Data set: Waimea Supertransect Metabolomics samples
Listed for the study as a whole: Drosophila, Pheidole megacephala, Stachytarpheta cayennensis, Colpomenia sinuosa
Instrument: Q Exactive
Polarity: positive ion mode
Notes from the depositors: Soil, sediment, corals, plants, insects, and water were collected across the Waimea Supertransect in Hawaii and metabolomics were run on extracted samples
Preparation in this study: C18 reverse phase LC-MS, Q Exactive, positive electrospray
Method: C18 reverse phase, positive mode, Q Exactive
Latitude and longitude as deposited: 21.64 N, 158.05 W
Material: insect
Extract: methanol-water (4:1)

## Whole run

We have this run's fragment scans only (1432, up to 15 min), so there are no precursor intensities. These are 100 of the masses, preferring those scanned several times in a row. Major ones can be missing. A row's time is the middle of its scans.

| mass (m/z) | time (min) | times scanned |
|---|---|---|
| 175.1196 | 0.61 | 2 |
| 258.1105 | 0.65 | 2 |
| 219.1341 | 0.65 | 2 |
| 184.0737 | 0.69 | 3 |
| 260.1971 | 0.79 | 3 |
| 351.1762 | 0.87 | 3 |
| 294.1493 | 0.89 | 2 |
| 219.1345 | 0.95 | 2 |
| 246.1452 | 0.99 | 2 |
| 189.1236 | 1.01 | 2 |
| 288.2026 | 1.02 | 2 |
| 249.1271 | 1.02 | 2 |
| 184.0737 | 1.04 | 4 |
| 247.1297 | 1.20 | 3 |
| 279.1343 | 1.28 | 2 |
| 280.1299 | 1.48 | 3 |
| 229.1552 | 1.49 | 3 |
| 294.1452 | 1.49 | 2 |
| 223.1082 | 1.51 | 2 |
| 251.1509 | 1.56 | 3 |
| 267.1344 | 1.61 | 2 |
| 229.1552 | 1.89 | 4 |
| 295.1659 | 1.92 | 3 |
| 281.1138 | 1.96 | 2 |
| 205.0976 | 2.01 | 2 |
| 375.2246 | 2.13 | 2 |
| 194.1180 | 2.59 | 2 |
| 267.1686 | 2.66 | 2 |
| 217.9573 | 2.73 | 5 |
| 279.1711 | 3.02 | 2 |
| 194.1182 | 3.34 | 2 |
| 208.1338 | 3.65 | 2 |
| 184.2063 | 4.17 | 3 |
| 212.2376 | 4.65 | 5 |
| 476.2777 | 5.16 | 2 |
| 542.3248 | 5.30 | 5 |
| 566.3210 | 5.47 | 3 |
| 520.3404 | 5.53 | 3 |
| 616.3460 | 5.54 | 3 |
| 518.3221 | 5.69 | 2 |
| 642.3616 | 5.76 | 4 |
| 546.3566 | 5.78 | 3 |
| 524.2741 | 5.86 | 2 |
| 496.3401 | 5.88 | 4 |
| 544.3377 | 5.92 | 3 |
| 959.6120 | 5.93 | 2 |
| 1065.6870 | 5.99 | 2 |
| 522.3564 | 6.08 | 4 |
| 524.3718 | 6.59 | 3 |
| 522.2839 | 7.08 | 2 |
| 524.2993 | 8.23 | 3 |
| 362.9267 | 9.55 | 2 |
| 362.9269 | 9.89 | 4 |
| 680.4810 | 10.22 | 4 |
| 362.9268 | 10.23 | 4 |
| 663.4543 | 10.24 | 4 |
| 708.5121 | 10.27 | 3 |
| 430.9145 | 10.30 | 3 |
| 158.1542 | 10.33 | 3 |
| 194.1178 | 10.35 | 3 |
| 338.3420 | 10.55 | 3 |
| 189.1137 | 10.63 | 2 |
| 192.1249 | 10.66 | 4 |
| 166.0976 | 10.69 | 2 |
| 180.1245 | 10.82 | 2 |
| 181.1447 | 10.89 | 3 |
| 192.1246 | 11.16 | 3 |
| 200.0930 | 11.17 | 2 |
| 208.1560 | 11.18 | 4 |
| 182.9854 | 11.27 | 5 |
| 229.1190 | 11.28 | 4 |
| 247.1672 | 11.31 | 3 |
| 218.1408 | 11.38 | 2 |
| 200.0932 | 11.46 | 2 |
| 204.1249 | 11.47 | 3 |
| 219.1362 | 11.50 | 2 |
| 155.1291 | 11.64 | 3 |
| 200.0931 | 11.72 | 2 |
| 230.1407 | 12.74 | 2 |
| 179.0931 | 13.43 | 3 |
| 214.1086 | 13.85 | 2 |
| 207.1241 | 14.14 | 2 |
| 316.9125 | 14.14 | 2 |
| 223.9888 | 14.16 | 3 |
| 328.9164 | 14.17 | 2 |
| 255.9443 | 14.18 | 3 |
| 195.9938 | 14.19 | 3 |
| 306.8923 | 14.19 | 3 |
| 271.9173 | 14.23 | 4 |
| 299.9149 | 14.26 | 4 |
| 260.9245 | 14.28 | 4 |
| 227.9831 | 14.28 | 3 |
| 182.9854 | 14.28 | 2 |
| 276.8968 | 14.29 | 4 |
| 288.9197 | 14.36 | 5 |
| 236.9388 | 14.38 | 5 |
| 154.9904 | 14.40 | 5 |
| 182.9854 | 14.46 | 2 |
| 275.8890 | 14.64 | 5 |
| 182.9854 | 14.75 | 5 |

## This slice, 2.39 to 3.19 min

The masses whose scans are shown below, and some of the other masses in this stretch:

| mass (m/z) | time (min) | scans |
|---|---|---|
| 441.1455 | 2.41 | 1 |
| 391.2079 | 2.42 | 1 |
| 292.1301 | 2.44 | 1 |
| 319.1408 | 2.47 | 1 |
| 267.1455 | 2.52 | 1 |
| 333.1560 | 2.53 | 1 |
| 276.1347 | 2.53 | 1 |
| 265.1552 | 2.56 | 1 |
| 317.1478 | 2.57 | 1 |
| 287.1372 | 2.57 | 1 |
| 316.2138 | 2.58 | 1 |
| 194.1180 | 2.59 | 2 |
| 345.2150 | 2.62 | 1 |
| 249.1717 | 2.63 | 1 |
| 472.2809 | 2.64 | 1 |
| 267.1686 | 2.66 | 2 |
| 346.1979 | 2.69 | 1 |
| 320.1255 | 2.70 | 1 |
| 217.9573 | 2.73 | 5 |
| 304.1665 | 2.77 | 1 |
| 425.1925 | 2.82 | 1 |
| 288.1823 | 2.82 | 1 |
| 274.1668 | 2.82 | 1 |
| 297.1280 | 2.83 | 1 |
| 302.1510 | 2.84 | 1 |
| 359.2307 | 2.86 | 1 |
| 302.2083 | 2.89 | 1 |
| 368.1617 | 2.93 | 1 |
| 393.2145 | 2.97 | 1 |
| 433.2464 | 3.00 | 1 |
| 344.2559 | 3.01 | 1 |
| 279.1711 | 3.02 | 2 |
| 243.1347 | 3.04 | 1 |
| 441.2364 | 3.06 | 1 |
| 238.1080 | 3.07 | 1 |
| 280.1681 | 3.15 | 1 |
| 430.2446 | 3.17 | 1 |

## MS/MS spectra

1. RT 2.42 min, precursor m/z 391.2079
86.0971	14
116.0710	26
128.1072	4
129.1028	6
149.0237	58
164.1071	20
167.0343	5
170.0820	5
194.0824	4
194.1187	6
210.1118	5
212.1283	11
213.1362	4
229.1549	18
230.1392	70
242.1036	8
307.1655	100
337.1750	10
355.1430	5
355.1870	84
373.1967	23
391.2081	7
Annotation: Likely formula C17H30N2O8 ([M+H]+, ion C17H31N2O8+). (p = 0.97).
Ranked candidates for C17H30N2O8 [M+H]+:
CC(C)CC(NCC(=O)C(O)C(O)C(O)CO)C(=O)N1CCCC1C(=O)O (in silico) (0.15)
something else (0.85)
Peak assignments:
391.2081 C17H31N2O8+ precursor
355.1870 C17H27N2O6+ (2 H2O lost)
242.1036 C11H16NO5+ (C6H15NO3 lost)
230.1392 C11H20NO4+ (C6H11NO4 lost)
229.1549 C11H21N2O3+ (C6H10O5 lost)
212.1283 C11H18NO3+ (C6H13NO5 lost)
194.1187 C11H16NO2+ (C6H15NO6 lost)
194.0824 C10H12NO3+
170.0820 C8H12NO3+
167.0343 C8H7O4+
164.1071 C10H14NO+
149.0237 C8H5O3+
129.1028 C6H13N2O+
128.1072 C7H14NO+
116.0710 C5H10NO2+
86.0971 C5H12N+

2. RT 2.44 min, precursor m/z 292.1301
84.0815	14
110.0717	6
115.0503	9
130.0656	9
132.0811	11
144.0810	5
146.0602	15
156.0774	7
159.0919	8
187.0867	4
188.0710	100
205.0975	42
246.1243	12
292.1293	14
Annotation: Likely NC(CO)C(=O)NC(Cc1c[nH]c2ccccc12)C(=O)O or a close isomer (C14H17N3O4, [M+H]+). (p = 0.72).
Peak assignments:
292.1293 C14H18N3O4+ precursor
246.1243 C13H16N3O2+ (CH2O2 lost)
205.0975 C11H13N2O2+ (C3H5NO2 lost)
188.0710 C11H10NO2+ (C3H8N2O2 lost)
187.0867 C11H11N2O+ (C3H7NO3 lost)
159.0919 C10H11N2+ (C4H7NO4 lost)
156.0774 C6H10N3O2+ (C8H8O2 lost)
146.0602 C9H8NO+ (C5H10N2O3 lost)
144.0810 C10H10N+ (C4H8N2O4 lost)
132.0811 C9H10N+ (C5H8N2O4 lost)
130.0656 C9H8N+ (C5H10N2O4 lost)
115.0503 C4H7N2O2+ (C10H11NO2 lost)
110.0717 C5H8N3+ (C9H10O4 lost)
84.0815 C5H10N+

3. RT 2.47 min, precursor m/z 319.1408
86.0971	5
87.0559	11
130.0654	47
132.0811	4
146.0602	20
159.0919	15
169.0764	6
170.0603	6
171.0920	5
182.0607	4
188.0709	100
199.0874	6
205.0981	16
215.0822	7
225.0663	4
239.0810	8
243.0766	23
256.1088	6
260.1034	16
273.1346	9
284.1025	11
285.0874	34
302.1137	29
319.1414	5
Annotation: Likely Asn-Trp, NC(=O)CC(N)C(=O)NC(Cc1c[nH]c2ccccc12)C(=O)O or a close isomer (C15H18N4O4, [M+H]+). (p = 0.72).
Peak assignments:
319.1414 C15H19N4O4+ precursor
260.1034 C13H14N3O3+ (C2H5NO lost)
256.1088 C14H14N3O2+ (CH5NO2 lost)
225.0663 C13H9N2O2+
215.0822 C12H11N2O2+ (C3H8N2O2 lost)
205.0981 C11H13N2O2+ (C4H6N2O2 lost)
199.0874 C12H11N2O+ (C3H8N2O3 lost)
188.0709 C11H10NO2+ (C4H9N3O2 lost)
182.0607 C12H8NO+ (C3H11N3O3 lost)
171.0920 C11H11N2+ (C4H8N2O4 lost)
170.0603 C11H8NO+ (C4H11N3O3 lost)
169.0764 C11H9N2+ (C4H10N2O4 lost)
159.0919 C10H11N2+ (C5H8N2O4 lost)
146.0602 C9H8NO+ (C6H11N3O3 lost)
132.0811 C9H10N+ (C6H9N3O4 lost)
130.0654 C9H8N+ (C6H11N3O4 lost)
87.0559 C3H7N2O+
86.0971 C5H12N+

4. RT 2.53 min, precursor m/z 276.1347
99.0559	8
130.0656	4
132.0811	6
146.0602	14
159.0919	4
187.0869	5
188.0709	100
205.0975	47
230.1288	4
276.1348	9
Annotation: Likely Alanyl-tryptophan, CC(N)C(=O)NC(Cc1c[nH]c2ccccc12)C(=O)O or a close isomer (C14H17N3O3, [M+H]+). (p = 0.74).
Peak assignments:
276.1348 C14H18N3O3+ precursor
205.0975 C11H13N2O2+ (C3H5NO lost)
188.0709 C11H10NO2+ (C3H8N2O lost)
187.0869 C11H11N2O+ (C3H7NO2 lost)
159.0919 C10H11N2+ (C4H7NO3 lost)
146.0602 C9H8NO+ (C5H10N2O2 lost)
132.0811 C9H10N+ (C5H8N2O3 lost)
130.0656 C9H8N+ (C5H10N2O3 lost)
99.0559 C4H7N2O+ (C10H11NO2 lost)

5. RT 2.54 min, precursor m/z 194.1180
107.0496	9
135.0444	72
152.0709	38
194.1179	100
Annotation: Ion formula C11H16NO2+; adduct and structure open. (p = 1.00).
Ranked candidates:
isoproterenol, CC(C)NCC(O)c1ccc(O)c(O)c1 as [M+H-H2O]+ (0.14)
2-phenyl-2-(propan-2-ylamino)acetic acid, CC(C)NC(C(=O)O)c1ccccc1 as [M+H]+ (0.06)
(4-carboxyphenyl)methyl-trimethylazanium, C[N+](C)(C)Cc1ccc(C(=O)O)cc1 as [M]+ (0.05)
2-phenyl-2-(propylamino)acetic acid, CCCNC(C(=O)O)c1ccccc1 as [M+H]+ (0.04)
something else (0.71)
Peak assignments:
194.1179 C11H16NO2+ precursor
152.0709 C8H10NO2+ (C3H6 lost)
135.0444 C8H7O2+ (C3H9N lost)
107.0496 C7H7O+ (C4H9NO lost)

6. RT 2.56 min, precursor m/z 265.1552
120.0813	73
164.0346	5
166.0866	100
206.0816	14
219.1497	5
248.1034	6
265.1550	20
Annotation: [M+H]+ of C14H20N2O3; a weak lead is 2-(5-aminopentanoylamino)-3-phenylpropanoic acid, NCCCCC(=O)NC(Cc1ccccc1)C(=O)O or something close to it. (p = 0.51).
Ranked candidates for C14H20N2O3 [M+H]+:
2-(5-aminopentanoylamino)-3-phenylpropanoic acid, NCCCCC(=O)NC(Cc1ccccc1)C(=O)O (0.24)
2-(4-aminopentanoylamino)-3-phenylpropanoic acid, CC(N)CCC(=O)NC(Cc1ccccc1)C(=O)O (0.11)
2-[(4-amino-2-methylbutanoyl)amino]-3-phenylpropanoic acid, CC(CCN)C(=O)NC(Cc1ccccc1)C(=O)O (0.04)
something else (0.61)
Peak assignments:
265.1550 C14H21N2O3+ precursor
219.1497 C13H19N2O+ (CH2O2 lost)
206.0816 C11H12NO3+ (C3H9N lost)
166.0866 C9H12NO2+ (C5H9NO lost)
164.0346 C8H6NO3+ (C6H15N lost)
120.0813 C8H10N+ (C6H11NO3 lost)

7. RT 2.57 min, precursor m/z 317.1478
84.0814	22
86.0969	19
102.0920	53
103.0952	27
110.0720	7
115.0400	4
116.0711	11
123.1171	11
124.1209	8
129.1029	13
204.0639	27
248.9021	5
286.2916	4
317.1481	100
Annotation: Likely formula C15H22N2O4 ([M+Na]+, ion C15H22N2NaO4+). (p = 0.71).
Ranked candidates for C15H22N2O4 [M+Na]+:
troxipide, COc1cc(C(=O)NC2CCCNC2)cc(OC)c1OC (0.14)
H-Leu-Tyr-OH, CC(C)CC(N)C(=O)NC(Cc1ccc(O)cc1)C(=O)O (0.05)
something else (0.81)
Peak assignments:
317.1481 C15H22N2NaO4+ precursor
204.0639 C9H11NNaO3+ (C6H11NO lost)
129.1029 C6H13N2O+ (C9H9NaO3 lost)
123.1171 C9H15+ (C6H7N2NaO4 lost)
116.0711 C5H10NO2+
115.0400 C5H7O3+
102.0920 C5H12NO+
86.0969 C5H12N+
84.0814 C5H10N+

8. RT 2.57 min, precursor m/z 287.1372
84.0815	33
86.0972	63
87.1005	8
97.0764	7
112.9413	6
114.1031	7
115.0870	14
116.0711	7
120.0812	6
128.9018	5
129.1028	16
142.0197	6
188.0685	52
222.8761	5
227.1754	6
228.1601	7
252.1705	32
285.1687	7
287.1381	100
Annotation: Appears at about the same time as scan 6, and the two masses fit one molecule, C14H20N2O3, as [M+H]+ there and [M+Na]+ here. That would make the ion C14H20N2NaO3+.
Ranked candidates for C14H20N2O3 [M+Na]+:
Propacetamol, CCN(CC)CC(=O)Oc1ccc(NC(C)=O)cc1 (0.34)
something else (0.66)
Peak assignments:
287.1381 C14H20N2NaO3+ precursor
188.0685 C9H11NNaO2+ (C5H9NO lost)
129.1028 C6H13N2O+ (C8H7NaO2 lost)
120.0812 C8H10N+ (C6H10NNaO3 lost)
116.0711 C5H10NO2+ (C9H10NNaO lost)
115.0870 C5H11N2O+ (C9H9NaO2 lost)
97.0764 C5H9N2+ (C9H11NaO3 lost)
86.0972 C5H12N+
84.0815 C5H10N+

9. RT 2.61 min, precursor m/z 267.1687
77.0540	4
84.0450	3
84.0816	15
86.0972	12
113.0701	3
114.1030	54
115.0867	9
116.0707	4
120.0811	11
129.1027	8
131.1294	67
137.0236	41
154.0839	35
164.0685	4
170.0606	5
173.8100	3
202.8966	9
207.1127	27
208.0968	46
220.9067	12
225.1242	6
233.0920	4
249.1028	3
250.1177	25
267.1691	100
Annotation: Precursor loses C3H9N to 208.0968. Fragments with one fitting formula: 131.1294 C5H15N4+, 129.1027 C6H13N2O+, 120.0811 C8H10N+, 116.0707 C5H10NO2+, 115.0867 C5H11N2O+, 114.1030 C5H12N3+, 86.0972 C5H12N+, 84.0816 C5H10N+, 84.0450 C4H6NO+.

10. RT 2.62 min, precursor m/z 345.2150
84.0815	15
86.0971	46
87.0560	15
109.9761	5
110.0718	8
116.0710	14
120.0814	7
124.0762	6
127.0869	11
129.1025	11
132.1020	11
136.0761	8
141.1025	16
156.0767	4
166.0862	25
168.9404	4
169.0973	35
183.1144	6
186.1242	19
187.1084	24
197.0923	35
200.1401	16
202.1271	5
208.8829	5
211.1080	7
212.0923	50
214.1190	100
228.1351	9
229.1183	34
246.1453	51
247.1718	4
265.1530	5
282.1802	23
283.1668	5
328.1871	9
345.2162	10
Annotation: [M+H]+ of C15H28N4O5; a weak lead is Ile-Asn-Val, CCC(C)C(N)C(=O)NC(CC(N)=O)C(=O)NC(C(=O)O)C(C)C or something close to it. (p = 0.50).
Peak assignments:
345.2162 C15H29N4O5+ precursor
328.1871 C15H26N3O5+ (NH3 lost)
283.1668 C14H23N2O4+ (CH6N2O lost)
265.1530 C9H21N4O5+ (C6H8 lost)
246.1453 C10H20N3O4+ (C5H9NO lost)
228.1351 C10H18N3O3+ (C5H11NO2 lost)
214.1190 C9H16N3O3+ (C6H13NO2 lost)
212.0923 C10H14NO4+ (C5H15N3O lost)
211.1080 C10H15N2O3+ (C5H14N2O2 lost)
200.1401 C9H18N3O2+ (C6H11NO3 lost)
197.0923 C9H13N2O3+ (C6H16N2O2 lost)
187.1084 C8H15N2O3+ (C7H14N2O2 lost)
186.1242 C8H16N3O2+ (C7H13NO3 lost)
183.1144 C9H15N2O2+ (C6H14N2O3 lost)
169.0973 C8H13N2O2+ (C7H16N2O3 lost)
166.0862 C9H12NO2+ (C6H17N3O3 lost)
156.0767 C6H10N3O2+ (C9H19NO3 lost)
141.1025 C7H13N2O+
136.0761 C8H10NO+
132.1020 C6H14NO2+
129.1025 C6H13N2O+
127.0869 C6H11N2O+
124.0762 C7H10NO+
120.0814 C8H10N+
116.0710 C5H10NO2+
110.0718 C5H8N3+
87.0560 C3H7N2O+
86.0971 C5H12N+
84.0815 C5H10N+

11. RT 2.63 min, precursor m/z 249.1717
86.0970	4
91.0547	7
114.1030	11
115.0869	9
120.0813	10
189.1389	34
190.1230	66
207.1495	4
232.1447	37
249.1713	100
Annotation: Likely formula C13H20N4O ([M+H]+, ion C13H21N4O+). (p = 0.98). Likely class: Benzene and substituted derivatives.
Ranked candidates for C13H20N4O [M+H]+:
N-[4-(diaminomethylideneamino)butyl]-2-phenylacetamide, NC(N)=NCCCCNC(=O)Cc1ccccc1 (0.41)
Cc1ccc(C(=O)NCCCCNC(=N)N)cc1 (0.04)
something else (0.55)
Peak assignments:
249.1713 C13H21N4O+ precursor
232.1447 C13H18N3O+ (NH3 lost)
207.1495 C12H19N2O+ (CH2N2 lost)
190.1230 C12H16NO+ (CH5N3 lost)
189.1389 C12H17N2+ (CH4N2O lost)
120.0813 C8H10N+ (C5H11N3O lost)
115.0869 C5H11N2O+ (C8H10N2 lost)
114.1030 C5H12N3+ (C8H9NO lost)
91.0547 C7H7+ (C6H14N4O lost)
86.0970 C5H12N+ (C8H9N3O lost)

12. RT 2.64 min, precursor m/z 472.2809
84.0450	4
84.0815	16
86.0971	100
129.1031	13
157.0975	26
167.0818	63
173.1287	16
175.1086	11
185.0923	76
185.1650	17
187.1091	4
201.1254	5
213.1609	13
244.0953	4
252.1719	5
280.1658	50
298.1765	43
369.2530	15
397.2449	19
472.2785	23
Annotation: Fragments with one fitting formula: 129.1031 C6H13N2O+, 86.0971 C5H12N+, 84.0815 C5H10N+.

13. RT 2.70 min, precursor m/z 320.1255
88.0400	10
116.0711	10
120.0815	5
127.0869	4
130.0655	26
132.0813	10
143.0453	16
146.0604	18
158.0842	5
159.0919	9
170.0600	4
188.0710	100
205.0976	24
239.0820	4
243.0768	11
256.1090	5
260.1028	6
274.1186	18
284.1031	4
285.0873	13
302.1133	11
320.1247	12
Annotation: [M+H]+ of C15H17N3O5; a weak lead is aspartyltryptophan, NC(CC(=O)O)C(=O)NC(Cc1c[nH]c2ccccc12)C(=O)O or something close to it. (p = 0.55).
Peak assignments:
320.1247 C15H18N3O5+ precursor
256.1090 C14H14N3O2+ (CH2O2 + H2O lost)
243.0768 C13H11N2O3+ (C2H7NO2 lost)
239.0820 C14H11N2O2+
205.0976 C11H13N2O2+ (C4H5NO3 lost)
188.0710 C11H10NO2+ (C4H8N2O3 lost)
170.0600 C11H8NO+ (C4H10N2O4 lost)
159.0919 C10H11N2+ (C5H7NO5 lost)
146.0604 C9H8NO+ (C6H10N2O4 lost)
143.0453 C5H7N2O3+ (C10H11NO2 lost)
132.0813 C9H10N+ (C6H8N2O5 lost)
130.0655 C9H8N+ (C6H10N2O5 lost)
127.0869 C6H11N2O+ (C9H7NO4 lost)
120.0815 C8H10N+
116.0711 C5H10NO2+
88.0400 C3H6NO2+

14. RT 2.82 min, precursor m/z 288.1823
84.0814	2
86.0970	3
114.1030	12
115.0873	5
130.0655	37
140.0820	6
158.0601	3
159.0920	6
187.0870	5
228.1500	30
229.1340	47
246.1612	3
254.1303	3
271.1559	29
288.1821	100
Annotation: Likely formula C15H21N5O ([M+H]+, ion C15H22N5O+). (p = 0.99).
Ranked candidates for C15H21N5O [M+H]+:
NC(N)=NCCCCNC(=O)Cc1c[nH]c2ccccc12 (0.48)
something else (0.52)
Peak assignments:
288.1821 C15H22N5O+ precursor
271.1559 C15H19N4O+ (NH3 lost)
246.1612 C14H20N3O+ (CH2N2 lost)
229.1340 C14H17N2O+ (CH5N3 lost)
228.1500 C14H18N3+ (CH4N2O lost)
187.0870 C11H11N2O+ (C4H11N3 lost)
159.0920 C10H11N2+ (C5H11N3O lost)
158.0601 C10H8NO+ (C5H14N4 lost)
140.0820 C6H10N3O+ (C9H12N2 lost)
130.0655 C9H8N+ (C6H14N4O lost)
115.0873 C5H11N2O+ (C10H11N3 lost)
114.1030 C5H12N3+ (C10H10N2O lost)
86.0970 C5H12N+
84.0814 C5H10N+

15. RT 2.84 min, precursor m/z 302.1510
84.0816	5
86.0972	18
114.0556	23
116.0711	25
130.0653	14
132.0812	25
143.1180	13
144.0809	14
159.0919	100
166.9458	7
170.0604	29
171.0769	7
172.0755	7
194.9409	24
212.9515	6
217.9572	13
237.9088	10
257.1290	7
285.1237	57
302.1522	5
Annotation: Likely trp-pro, NC(Cc1c[nH]c2ccccc12)C(=O)N1CCCC1C(=O)O or a close isomer (C16H19N3O3, [M+H]+). (p = 0.90). Likely class: Carboxylic acids and derivatives.
Peak assignments:
302.1522 C16H20N3O3+ precursor
285.1237 C16H17N2O3+ (NH3 lost)
257.1290 C15H17N2O2+ (CH3NO lost)
171.0769 C7H11N2O3+ (C9H9N lost)
170.0604 C11H8NO+ (C5H12N2O2 lost)
159.0919 C10H11N2+ (C6H9NO3 lost)
144.0809 C10H10N+ (C6H10N2O3 lost)
143.1180 C7H15N2O+ (C9H5NO2 lost)
132.0812 C9H10N+ (C7H10N2O3 lost)
130.0653 C9H8N+ (C7H12N2O3 lost)
116.0711 C5H10NO2+ (C11H10N2O lost)
114.0556 C5H8NO2+ (C11H12N2O lost)
86.0972 C5H12N+
84.0816 C5H10N+

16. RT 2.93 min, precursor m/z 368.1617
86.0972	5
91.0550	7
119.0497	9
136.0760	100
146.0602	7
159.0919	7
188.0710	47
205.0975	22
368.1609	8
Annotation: Likely YW dipeptide, NC(Cc1ccc(O)cc1)C(=O)NC(Cc1c[nH]c2ccccc12)C(=O)O or a close isomer (C20H21N3O4, [M+H]+). (p = 0.75).
Peak assignments:
368.1609 C20H22N3O4+ precursor
205.0975 C11H13N2O2+ (C9H9NO2 lost)
188.0710 C11H10NO2+ (C9H12N2O2 lost)
159.0919 C10H11N2+
146.0602 C9H8NO+
136.0760 C8H10NO+
119.0497 C8H7O+
91.0550 C7H7+
86.0972 C5H12N+

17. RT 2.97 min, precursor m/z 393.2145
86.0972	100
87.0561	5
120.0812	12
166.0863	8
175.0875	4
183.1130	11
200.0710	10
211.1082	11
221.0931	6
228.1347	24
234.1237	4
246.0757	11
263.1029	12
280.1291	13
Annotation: [M+H]+ of C19H28N4O5; a weak lead is Leu-Asn-Phe, CC(C)CC(N)C(=O)NC(CC(N)=O)C(=O)NC(Cc1ccccc1)C(=O)O or something close to it. (p = 0.52).
Ranked candidates for C19H28N4O5 [M+H]+:
Leu-Asn-Phe, CC(C)CC(N)C(=O)NC(CC(N)=O)C(=O)NC(Cc1ccccc1)C(=O)O (0.30)
Ile-Asn-Phe, CCC(C)C(N)C(=O)NC(CC(N)=O)C(=O)NC(Cc1ccccc1)C(=O)O (0.10)
something else (0.60)
Peak assignments:
263.1029 C13H15N2O4+ (C6H14N2O lost)
246.0757 C11H10N4O3+•
228.1347 C10H18N3O3+ (C9H11NO2 lost)
221.0931 C11H13N2O3+ (C8H16N2O2 lost)
211.1082 C10H15N2O3+ (C9H14N2O2 lost)
200.0710 C12H10NO2+ (C7H19N3O3 lost)
183.1130 C9H15N2O2+
175.0875 C10H11N2O+
166.0863 C9H12NO2+
120.0812 C8H10N+
87.0561 C3H7N2O+
86.0972 C5H12N+

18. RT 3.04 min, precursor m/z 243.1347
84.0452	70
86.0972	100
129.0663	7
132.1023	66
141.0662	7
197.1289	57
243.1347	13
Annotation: Likely formula C11H18N2O4 ([M+H]+, ion C11H19N2O4+). (p = 0.83).
Ranked candidates for C11H18N2O4 [M+H]+:
3-(5-butan-2-yl-3,6-dioxopiperazin-2-yl)propanoic acid, CCC(C)C1NC(=O)C(CCC(=O)O)NC1=O (0.04)
PyroglutamylIsoleucine, CCC(C)C(NC(=O)C1CCC(=O)N1)C(=O)O (0.04)
Pyroglutamylleucine, CC(C)CC(NC(=O)C1CCC(=O)N1)C(=O)O (0.04)
something else (0.88)
Peak assignments:
243.1347 C11H19N2O4+ precursor
197.1289 C10H17N2O2+ (CH2O2 lost)
141.0662 C6H9N2O2+ (C5H10O2 lost)
132.1023 C6H14NO2+ (C5H5NO2 lost)
129.0663 C5H9N2O2+ (C6H10O2 lost)
86.0972 C5H12N+ (C6H7NO4 lost)
84.0452 C4H6NO+ (C7H13NO3 lost)

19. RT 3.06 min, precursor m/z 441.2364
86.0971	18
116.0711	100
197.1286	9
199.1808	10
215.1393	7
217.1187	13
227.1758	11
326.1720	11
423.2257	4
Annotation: Fragments with one fitting formula: 116.0711 C5H10NO2+, 86.0971 C5H12N+. Candidate ion formulas, none certain: C20H33N4O7+ 0.08.

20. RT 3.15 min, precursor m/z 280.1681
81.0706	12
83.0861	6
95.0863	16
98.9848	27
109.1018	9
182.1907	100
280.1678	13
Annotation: Precursor loses H3PO4 to 182.1907. Fragments with one fitting formula: 109.1018 C8H13+, 95.0863 C7H11+, 83.0861 C6H11+, 81.0706 C6H9+.

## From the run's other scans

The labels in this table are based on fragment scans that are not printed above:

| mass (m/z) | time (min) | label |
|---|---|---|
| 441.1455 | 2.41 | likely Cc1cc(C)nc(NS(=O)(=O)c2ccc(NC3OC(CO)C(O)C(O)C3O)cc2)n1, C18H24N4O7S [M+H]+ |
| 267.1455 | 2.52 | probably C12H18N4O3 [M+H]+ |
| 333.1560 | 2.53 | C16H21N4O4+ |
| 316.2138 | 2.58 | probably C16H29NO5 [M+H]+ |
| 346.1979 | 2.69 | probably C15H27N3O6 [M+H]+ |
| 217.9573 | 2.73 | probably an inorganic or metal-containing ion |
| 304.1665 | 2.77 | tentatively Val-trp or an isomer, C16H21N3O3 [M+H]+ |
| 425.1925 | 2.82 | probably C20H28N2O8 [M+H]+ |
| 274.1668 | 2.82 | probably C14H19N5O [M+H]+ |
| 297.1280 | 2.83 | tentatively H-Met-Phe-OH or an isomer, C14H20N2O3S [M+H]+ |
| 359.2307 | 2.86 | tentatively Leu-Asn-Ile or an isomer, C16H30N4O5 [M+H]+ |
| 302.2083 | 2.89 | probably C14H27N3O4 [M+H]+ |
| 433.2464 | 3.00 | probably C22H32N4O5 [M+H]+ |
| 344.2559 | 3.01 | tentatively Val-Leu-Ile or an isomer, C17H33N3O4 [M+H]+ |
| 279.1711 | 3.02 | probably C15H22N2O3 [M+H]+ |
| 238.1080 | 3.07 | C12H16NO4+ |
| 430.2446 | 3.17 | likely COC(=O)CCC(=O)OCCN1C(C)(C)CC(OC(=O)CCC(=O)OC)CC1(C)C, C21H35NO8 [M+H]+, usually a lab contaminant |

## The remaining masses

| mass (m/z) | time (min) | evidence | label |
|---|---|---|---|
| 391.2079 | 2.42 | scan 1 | probably C17H30N2O8 [M+H]+ |
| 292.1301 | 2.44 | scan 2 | likely NC(CO)C(=O)NC(Cc1c[nH]c2ccccc12)C(=O)O or an isomer, C14H17N3O4 [M+H]+ |
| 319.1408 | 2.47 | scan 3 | likely Asn-Trp or an isomer, C15H18N4O4 [M+H]+ |
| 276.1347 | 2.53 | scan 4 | likely Alanyl-tryptophan or an isomer, C14H17N3O3 [M+H]+ |
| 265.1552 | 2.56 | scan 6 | tentatively 2-(5-aminopentanoylamino)-3-phenylpropanoic acid or an isomer, C14H20N2O3 [M+H]+ |
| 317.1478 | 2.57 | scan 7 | probably C15H22N2O4 [M+Na]+ |
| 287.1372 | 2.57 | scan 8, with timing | probably [M+Na]+ of the molecule that gives 265.1552 (C14H20N2O3) |
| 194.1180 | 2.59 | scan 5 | C11H16NO2+ |
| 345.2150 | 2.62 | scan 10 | tentatively Ile-Asn-Val or an isomer, C15H28N4O5 [M+H]+ |
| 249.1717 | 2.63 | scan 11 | probably C13H20N4O [M+H]+ |
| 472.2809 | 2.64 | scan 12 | unlabelled |
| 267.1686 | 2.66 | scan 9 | unlabelled |
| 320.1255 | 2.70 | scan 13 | tentatively aspartyltryptophan or an isomer, C15H17N3O5 [M+H]+ |
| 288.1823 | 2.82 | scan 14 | probably C15H21N5O [M+H]+ |
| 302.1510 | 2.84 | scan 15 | likely trp-pro or an isomer, C16H19N3O3 [M+H]+ |
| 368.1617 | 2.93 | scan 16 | likely YW dipeptide or an isomer, C20H21N3O4 [M+H]+ |
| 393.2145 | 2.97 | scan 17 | tentatively Leu-Asn-Phe or an isomer, C19H28N4O5 [M+H]+ |
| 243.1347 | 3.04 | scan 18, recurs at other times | probably C11H18N2O4 [M+H]+ (perhaps background, or a peak's tail) |
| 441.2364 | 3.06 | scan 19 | unlabelled |
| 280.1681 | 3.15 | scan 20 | unlabelled |

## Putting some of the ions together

- At 2.56 min, 2 masses probably come from one molecule, tentatively 2-(5-aminopentanoylamino)-3-phenylpropanoic acid or an isomer (C14H20N2O3): 265.1552 [M+H]+ and 287.1372 [M+Na]+.